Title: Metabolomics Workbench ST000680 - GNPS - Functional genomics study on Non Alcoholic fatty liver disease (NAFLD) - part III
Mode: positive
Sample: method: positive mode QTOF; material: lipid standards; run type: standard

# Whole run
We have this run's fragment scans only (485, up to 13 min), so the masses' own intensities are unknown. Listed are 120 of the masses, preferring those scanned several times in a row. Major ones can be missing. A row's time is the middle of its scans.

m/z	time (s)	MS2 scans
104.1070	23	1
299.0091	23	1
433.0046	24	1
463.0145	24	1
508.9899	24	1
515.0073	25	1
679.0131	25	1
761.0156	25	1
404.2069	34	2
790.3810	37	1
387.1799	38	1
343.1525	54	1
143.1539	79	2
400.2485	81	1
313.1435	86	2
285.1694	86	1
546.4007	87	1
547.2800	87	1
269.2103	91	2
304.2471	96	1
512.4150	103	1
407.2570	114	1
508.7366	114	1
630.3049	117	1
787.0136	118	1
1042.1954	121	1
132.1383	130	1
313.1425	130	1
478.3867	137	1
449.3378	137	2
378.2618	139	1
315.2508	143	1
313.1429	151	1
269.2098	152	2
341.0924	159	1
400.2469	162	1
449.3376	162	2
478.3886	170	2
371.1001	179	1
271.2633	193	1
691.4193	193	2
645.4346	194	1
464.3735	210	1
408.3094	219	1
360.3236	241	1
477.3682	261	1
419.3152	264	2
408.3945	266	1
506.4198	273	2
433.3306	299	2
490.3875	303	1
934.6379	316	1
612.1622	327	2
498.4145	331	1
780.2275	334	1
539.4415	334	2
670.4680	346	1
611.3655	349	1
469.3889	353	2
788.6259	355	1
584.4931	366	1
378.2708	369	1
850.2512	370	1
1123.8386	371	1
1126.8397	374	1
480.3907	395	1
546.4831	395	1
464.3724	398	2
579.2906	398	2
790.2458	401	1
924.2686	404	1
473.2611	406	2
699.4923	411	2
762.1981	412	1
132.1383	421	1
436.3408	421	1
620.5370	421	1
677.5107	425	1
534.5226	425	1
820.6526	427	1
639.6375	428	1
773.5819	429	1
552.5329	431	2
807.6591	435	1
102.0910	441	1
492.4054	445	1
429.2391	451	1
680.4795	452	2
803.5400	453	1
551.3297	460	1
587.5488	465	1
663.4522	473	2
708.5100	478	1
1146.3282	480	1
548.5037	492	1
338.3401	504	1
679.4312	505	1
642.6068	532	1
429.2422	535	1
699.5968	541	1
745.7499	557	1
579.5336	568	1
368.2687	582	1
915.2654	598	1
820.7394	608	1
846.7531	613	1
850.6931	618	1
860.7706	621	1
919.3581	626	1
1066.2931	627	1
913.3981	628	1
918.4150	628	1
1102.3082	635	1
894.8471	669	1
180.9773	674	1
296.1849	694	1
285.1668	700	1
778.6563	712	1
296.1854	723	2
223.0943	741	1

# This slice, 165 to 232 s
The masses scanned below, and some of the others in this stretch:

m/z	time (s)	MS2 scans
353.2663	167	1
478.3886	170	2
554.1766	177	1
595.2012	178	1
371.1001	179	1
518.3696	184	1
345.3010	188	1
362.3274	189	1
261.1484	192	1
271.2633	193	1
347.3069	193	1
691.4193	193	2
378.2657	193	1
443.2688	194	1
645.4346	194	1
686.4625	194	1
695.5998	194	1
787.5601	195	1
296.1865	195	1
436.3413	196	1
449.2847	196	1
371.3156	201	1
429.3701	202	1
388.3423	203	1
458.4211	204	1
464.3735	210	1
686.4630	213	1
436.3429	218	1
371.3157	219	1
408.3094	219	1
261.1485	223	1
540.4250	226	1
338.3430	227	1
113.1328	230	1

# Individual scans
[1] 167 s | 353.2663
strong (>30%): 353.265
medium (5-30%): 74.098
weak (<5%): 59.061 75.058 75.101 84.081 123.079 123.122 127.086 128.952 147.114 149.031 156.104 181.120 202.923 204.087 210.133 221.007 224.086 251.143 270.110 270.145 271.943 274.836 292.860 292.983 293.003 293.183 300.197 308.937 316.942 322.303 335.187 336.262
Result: Low-mass fragments fit 84.081 C5H10N+, 74.098 C4H12N+, 59.061 C2H7N2+.

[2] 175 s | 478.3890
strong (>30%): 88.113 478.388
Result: Best ion formula, uncertain: C29H52NO4+. (p = 0.64). Class: Steroids and steroid derivatives.
Assigned peaks:
  478.388 = C29H52NO4+ (precursor)
  88.113 = C5H14N+

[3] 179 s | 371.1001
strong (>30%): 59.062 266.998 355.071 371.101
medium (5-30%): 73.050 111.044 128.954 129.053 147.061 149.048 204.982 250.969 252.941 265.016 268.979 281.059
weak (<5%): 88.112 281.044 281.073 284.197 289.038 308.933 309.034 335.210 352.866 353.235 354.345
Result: Reads as siloxane background ion. (p = 0.95)

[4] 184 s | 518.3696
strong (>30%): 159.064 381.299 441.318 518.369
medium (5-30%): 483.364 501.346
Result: Tentatively 2,3-diacetyloxypropyl 12-acetyloxyoctadecanoate, CCCCCCC(CCCCCCCCCCC(=O)OCC(COC(C)=O)OC(C)=O)OC(C)=O or a related isomer (C27H48O8, [M+NH4]+). (p = 0.52).
Assigned peaks:
  518.369 = C27H52NO8+ (precursor)
  501.346 = C27H49O8+ (NH3 lost)
  441.318 = C25H45O6+ (C2H7NO2 lost)
  381.299 = C23H41O4+ (C4H11NO4 lost)
  159.064 = C7H11O4+
Structure candidates for C27H48O8 [M+NH4]+, most likely first:
  2,3-diacetyloxypropyl 12-acetyloxyoctadecanoate, CCCCCCC(CCCCCCCCCCC(=O)OCC(COC(C)=O)OC(C)=O)OC(C)=O: 0.39
  1,3-diacetyloxypropan-2-yl 12-acetyloxyoctadecanoate, CCCCCCC(CCCCCCCCCCC(=O)OC(COC(C)=O)COC(C)=O)OC(C)=O: 0.07
  2,3-diacetyloxypropyl 10-acetyloxyoctadecanoate, CCCCCCCCC(CCCCCCCCC(=O)OCC(COC(C)=O)OC(C)=O)OC(C)=O: 0.04
  not listed: 0.50

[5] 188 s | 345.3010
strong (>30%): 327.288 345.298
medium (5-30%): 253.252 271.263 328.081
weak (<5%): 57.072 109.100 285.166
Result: Ion formula C20H41O4+; adduct and structure open. (p = 1.00).
Assigned peaks:
  345.298 = C20H41O4+ (precursor)
  327.288 = C20H39O3+ (H2O lost)
  271.263 = C17H35O2+ (C3H6O2 lost)
  253.252 = C17H33O+ (C3H8O3 lost)

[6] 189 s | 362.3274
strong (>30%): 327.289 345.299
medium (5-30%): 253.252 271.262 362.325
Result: Probably MG 17:0, C20H40O4, as [M+NH4]+. (p = 0.83).
Assigned peaks:
  362.325 = C20H44NO4+ (precursor)
  345.299 = C20H41O4+ (NH3 lost)
  327.289 = C20H39O3+ (H2O + NH3 lost)
  271.262 = C17H35O2+ (C3H9NO2 lost)
  253.252 = C17H33O+

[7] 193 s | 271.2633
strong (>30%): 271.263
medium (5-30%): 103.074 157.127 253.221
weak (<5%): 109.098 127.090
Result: Likely formula C17H34O2 ([M+H]+, ion C17H35O2+).

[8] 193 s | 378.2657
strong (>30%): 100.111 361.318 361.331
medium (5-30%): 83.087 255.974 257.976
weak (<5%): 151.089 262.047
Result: Ion formula C22H36NO4+; adduct and structure open. A better scan would help confirm this.

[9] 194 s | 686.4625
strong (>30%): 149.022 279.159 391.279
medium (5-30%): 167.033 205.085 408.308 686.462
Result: Best ion formula, uncertain: C40H64NO8+. This ion alone may not settle the call. (p = 0.68).
Assigned peaks:
  686.462 = C40H64NO8+ (precursor)
  408.308 = C24H42NO4+
  391.279 = C24H39O4+
  279.159 = C16H23O4+
  205.085 = C12H13O3+
  167.033 = C8H7O4+
  149.022 = C8H5O3+

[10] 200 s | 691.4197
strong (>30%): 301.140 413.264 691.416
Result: Ion formula C40H60NaO8+; adduct and structure open. A better scan would help confirm this. (p = 0.91)

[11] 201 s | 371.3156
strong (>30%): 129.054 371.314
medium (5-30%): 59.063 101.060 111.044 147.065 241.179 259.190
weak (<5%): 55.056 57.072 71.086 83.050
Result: Neutral formula C22H42O4 ([M+H]+); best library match Di(2-ethylhexyl) adipate, SMILES CCCCC(CC)COC(=O)CCCCC(=O)OCC(CC)CCCC.
Assigned peaks:
  371.314 = C22H43O4+ (precursor)
  259.190 = C14H27O4+ from *OC(=O)CCCCC(=O)OCC(CC)CCCC
  241.179 = C14H25O3+ from *C(=O)CCCCC(=O)OCC(CC)CCCC
  147.065 = C6H11O4+
  129.054 = C6H9O3+
  111.044 = C6H7O2+
  101.060 = C5H9O2+
  83.050 = C5H7O+
  71.086 = C5H11+

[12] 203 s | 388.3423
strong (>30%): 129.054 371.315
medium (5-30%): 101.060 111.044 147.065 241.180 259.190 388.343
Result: Elutes with scan 11, and the two masses fit one molecule, C22H42O4, as [M+H]+ there and [M+NH4]+ here. The ion is then C22H46NO4+.
Assigned peaks:
  388.343 = C22H46NO4+ (precursor)
  371.315 = C22H43O4+ (NH3 lost)
  259.190 = C14H27O4+ (C8H19N lost)
  147.065 = C6H11O4+
  129.054 = C6H9O3+
  111.044 = C6H7O2+
  101.060 = C5H9O2+

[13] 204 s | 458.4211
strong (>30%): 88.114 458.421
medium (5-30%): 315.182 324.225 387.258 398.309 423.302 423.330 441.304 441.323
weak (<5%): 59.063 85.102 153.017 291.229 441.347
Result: Low-mass fragments fit 88.114 C5H14N+. Ranked ion formulas (unconfirmed): C27H56NO4+, score 0.10.

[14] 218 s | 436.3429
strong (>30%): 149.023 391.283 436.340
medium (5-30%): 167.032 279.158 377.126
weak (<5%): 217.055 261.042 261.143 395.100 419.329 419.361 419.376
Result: Likely formula C26H42O4 ([M+NH4]+, ion C26H46NO4+). (p = 0.92). Class: Benzene and substituted derivatives.
Assigned peaks:
  436.340 = C26H46NO4+ (precursor)
  391.283 = C24H39O4+ (C2H7N lost)
  279.158 = C16H23O4+ (C10H23N lost)
  167.032 = C8H7O4+
  149.023 = C8H5O3+

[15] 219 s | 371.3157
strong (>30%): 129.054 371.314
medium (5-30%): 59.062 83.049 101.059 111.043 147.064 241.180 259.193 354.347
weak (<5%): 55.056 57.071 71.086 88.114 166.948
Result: [M+H]+ of C22H42O4; best candidate, uncertain: Di(2-ethylhexyl) adipate, CCCCC(CC)COC(=O)CCCCC(=O)OCC(CC)CCCC. (p = 0.57). Class: Fatty Acyls.
Assigned peaks:
  371.314 = C22H43O4+ (precursor)
  241.180 = C14H25O3+ (C8H18O lost)
  147.064 = C6H11O4+
  129.054 = C6H9O3+
  111.043 = C6H7O2+
  101.059 = C5H9O2+
  83.049 = C5H7O+
  71.086 = C5H11+
Structure candidates for C22H42O4 [M+H]+, most likely first:
  Di(2-ethylhexyl) adipate, CCCCC(CC)COC(=O)CCCCC(=O)OCC(CC)CCCC: 0.57
  Dioctyl adipate, CCCCCCCCOC(=O)CCCCC(=O)OCCCCCCCC: 0.12
  bis(6-methylheptyl) hexanedioate, CC(C)CCCCCOC(=O)CCCCC(=O)OCCCCCC(C)C: 0.04
  not listed: 0.27

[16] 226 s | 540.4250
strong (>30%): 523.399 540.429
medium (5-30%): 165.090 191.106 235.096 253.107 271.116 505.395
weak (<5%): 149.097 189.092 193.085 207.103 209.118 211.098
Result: Best ion formula, uncertain: C31H58NO6+. (p = 0.69).
Assigned peaks:
  540.429 = C31H58NO6+ (precursor)
  523.399 = C31H55O6+ (NH3 lost)
  271.116 = C13H19O6+
  253.107 = C13H17O5+
  235.096 = C13H15O4+
  211.098 = C11H15O4+
  209.118 = C12H17O3+
  191.106 = C12H15O2+
  165.090 = C10H13O2+

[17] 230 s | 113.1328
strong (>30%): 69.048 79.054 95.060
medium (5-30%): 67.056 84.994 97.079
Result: Best ion formula, uncertain: C8H17+.

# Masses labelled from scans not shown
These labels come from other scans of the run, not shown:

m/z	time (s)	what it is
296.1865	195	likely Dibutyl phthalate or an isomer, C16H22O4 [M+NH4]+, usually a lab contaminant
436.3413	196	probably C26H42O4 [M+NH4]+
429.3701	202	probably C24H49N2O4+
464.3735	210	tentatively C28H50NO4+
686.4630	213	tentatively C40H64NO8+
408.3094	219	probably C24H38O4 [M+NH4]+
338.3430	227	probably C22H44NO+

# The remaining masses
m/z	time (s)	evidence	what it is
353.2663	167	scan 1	no label
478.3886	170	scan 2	tentatively C29H52NO4+
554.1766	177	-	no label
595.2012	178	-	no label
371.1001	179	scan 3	probably a siloxane background ion
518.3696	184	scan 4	tentatively 2,3-diacetyloxypropyl 12-acetyloxyoctadecanoate or an isomer, C27H48O8 [M+NH4]+
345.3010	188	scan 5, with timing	probably [M+H]+ of the molecule that gives 362.3274 (likely MG 17:0)
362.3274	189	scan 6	likely MG 17:0, C20H40O4 [M+NH4]+
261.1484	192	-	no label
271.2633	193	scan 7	probably C17H34O2 [M+H]+
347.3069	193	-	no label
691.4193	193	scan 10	probably C40H60NaO8+
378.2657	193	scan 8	probably C22H36NO4+
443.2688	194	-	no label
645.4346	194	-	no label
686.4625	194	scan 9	tentatively C40H64NO8+
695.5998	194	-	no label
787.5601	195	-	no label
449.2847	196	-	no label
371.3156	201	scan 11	putatively Di(2-ethylhexyl) adipate, C22H42O4 [M+H]+, usually a lab contaminant
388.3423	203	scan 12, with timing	probably [M+NH4]+ of the molecule that gives 371.3156 (putatively Di(2-ethylhexyl) adipate), usually a lab contaminant
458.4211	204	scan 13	no label
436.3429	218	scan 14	probably C26H42O4 [M+NH4]+
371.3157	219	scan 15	tentatively Di(2-ethylhexyl) adipate, C22H42O4 [M+H]+, usually a lab contaminant
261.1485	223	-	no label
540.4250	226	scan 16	tentatively C31H58NO6+
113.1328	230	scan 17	tentatively C8H17+

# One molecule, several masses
- At 189 s, 2 masses probably come from one molecule, likely MG 17:0 (C20H40O4): 362.3274 [M+NH4]+ and 345.3010 [M+H]+.
- At 201 s, 2 masses probably come from one molecule, putatively Di(2-ethylhexyl) adipate (C22H42O4), usually a lab contaminant: 371.3156 [M+H]+ and 388.3423 [M+NH4]+.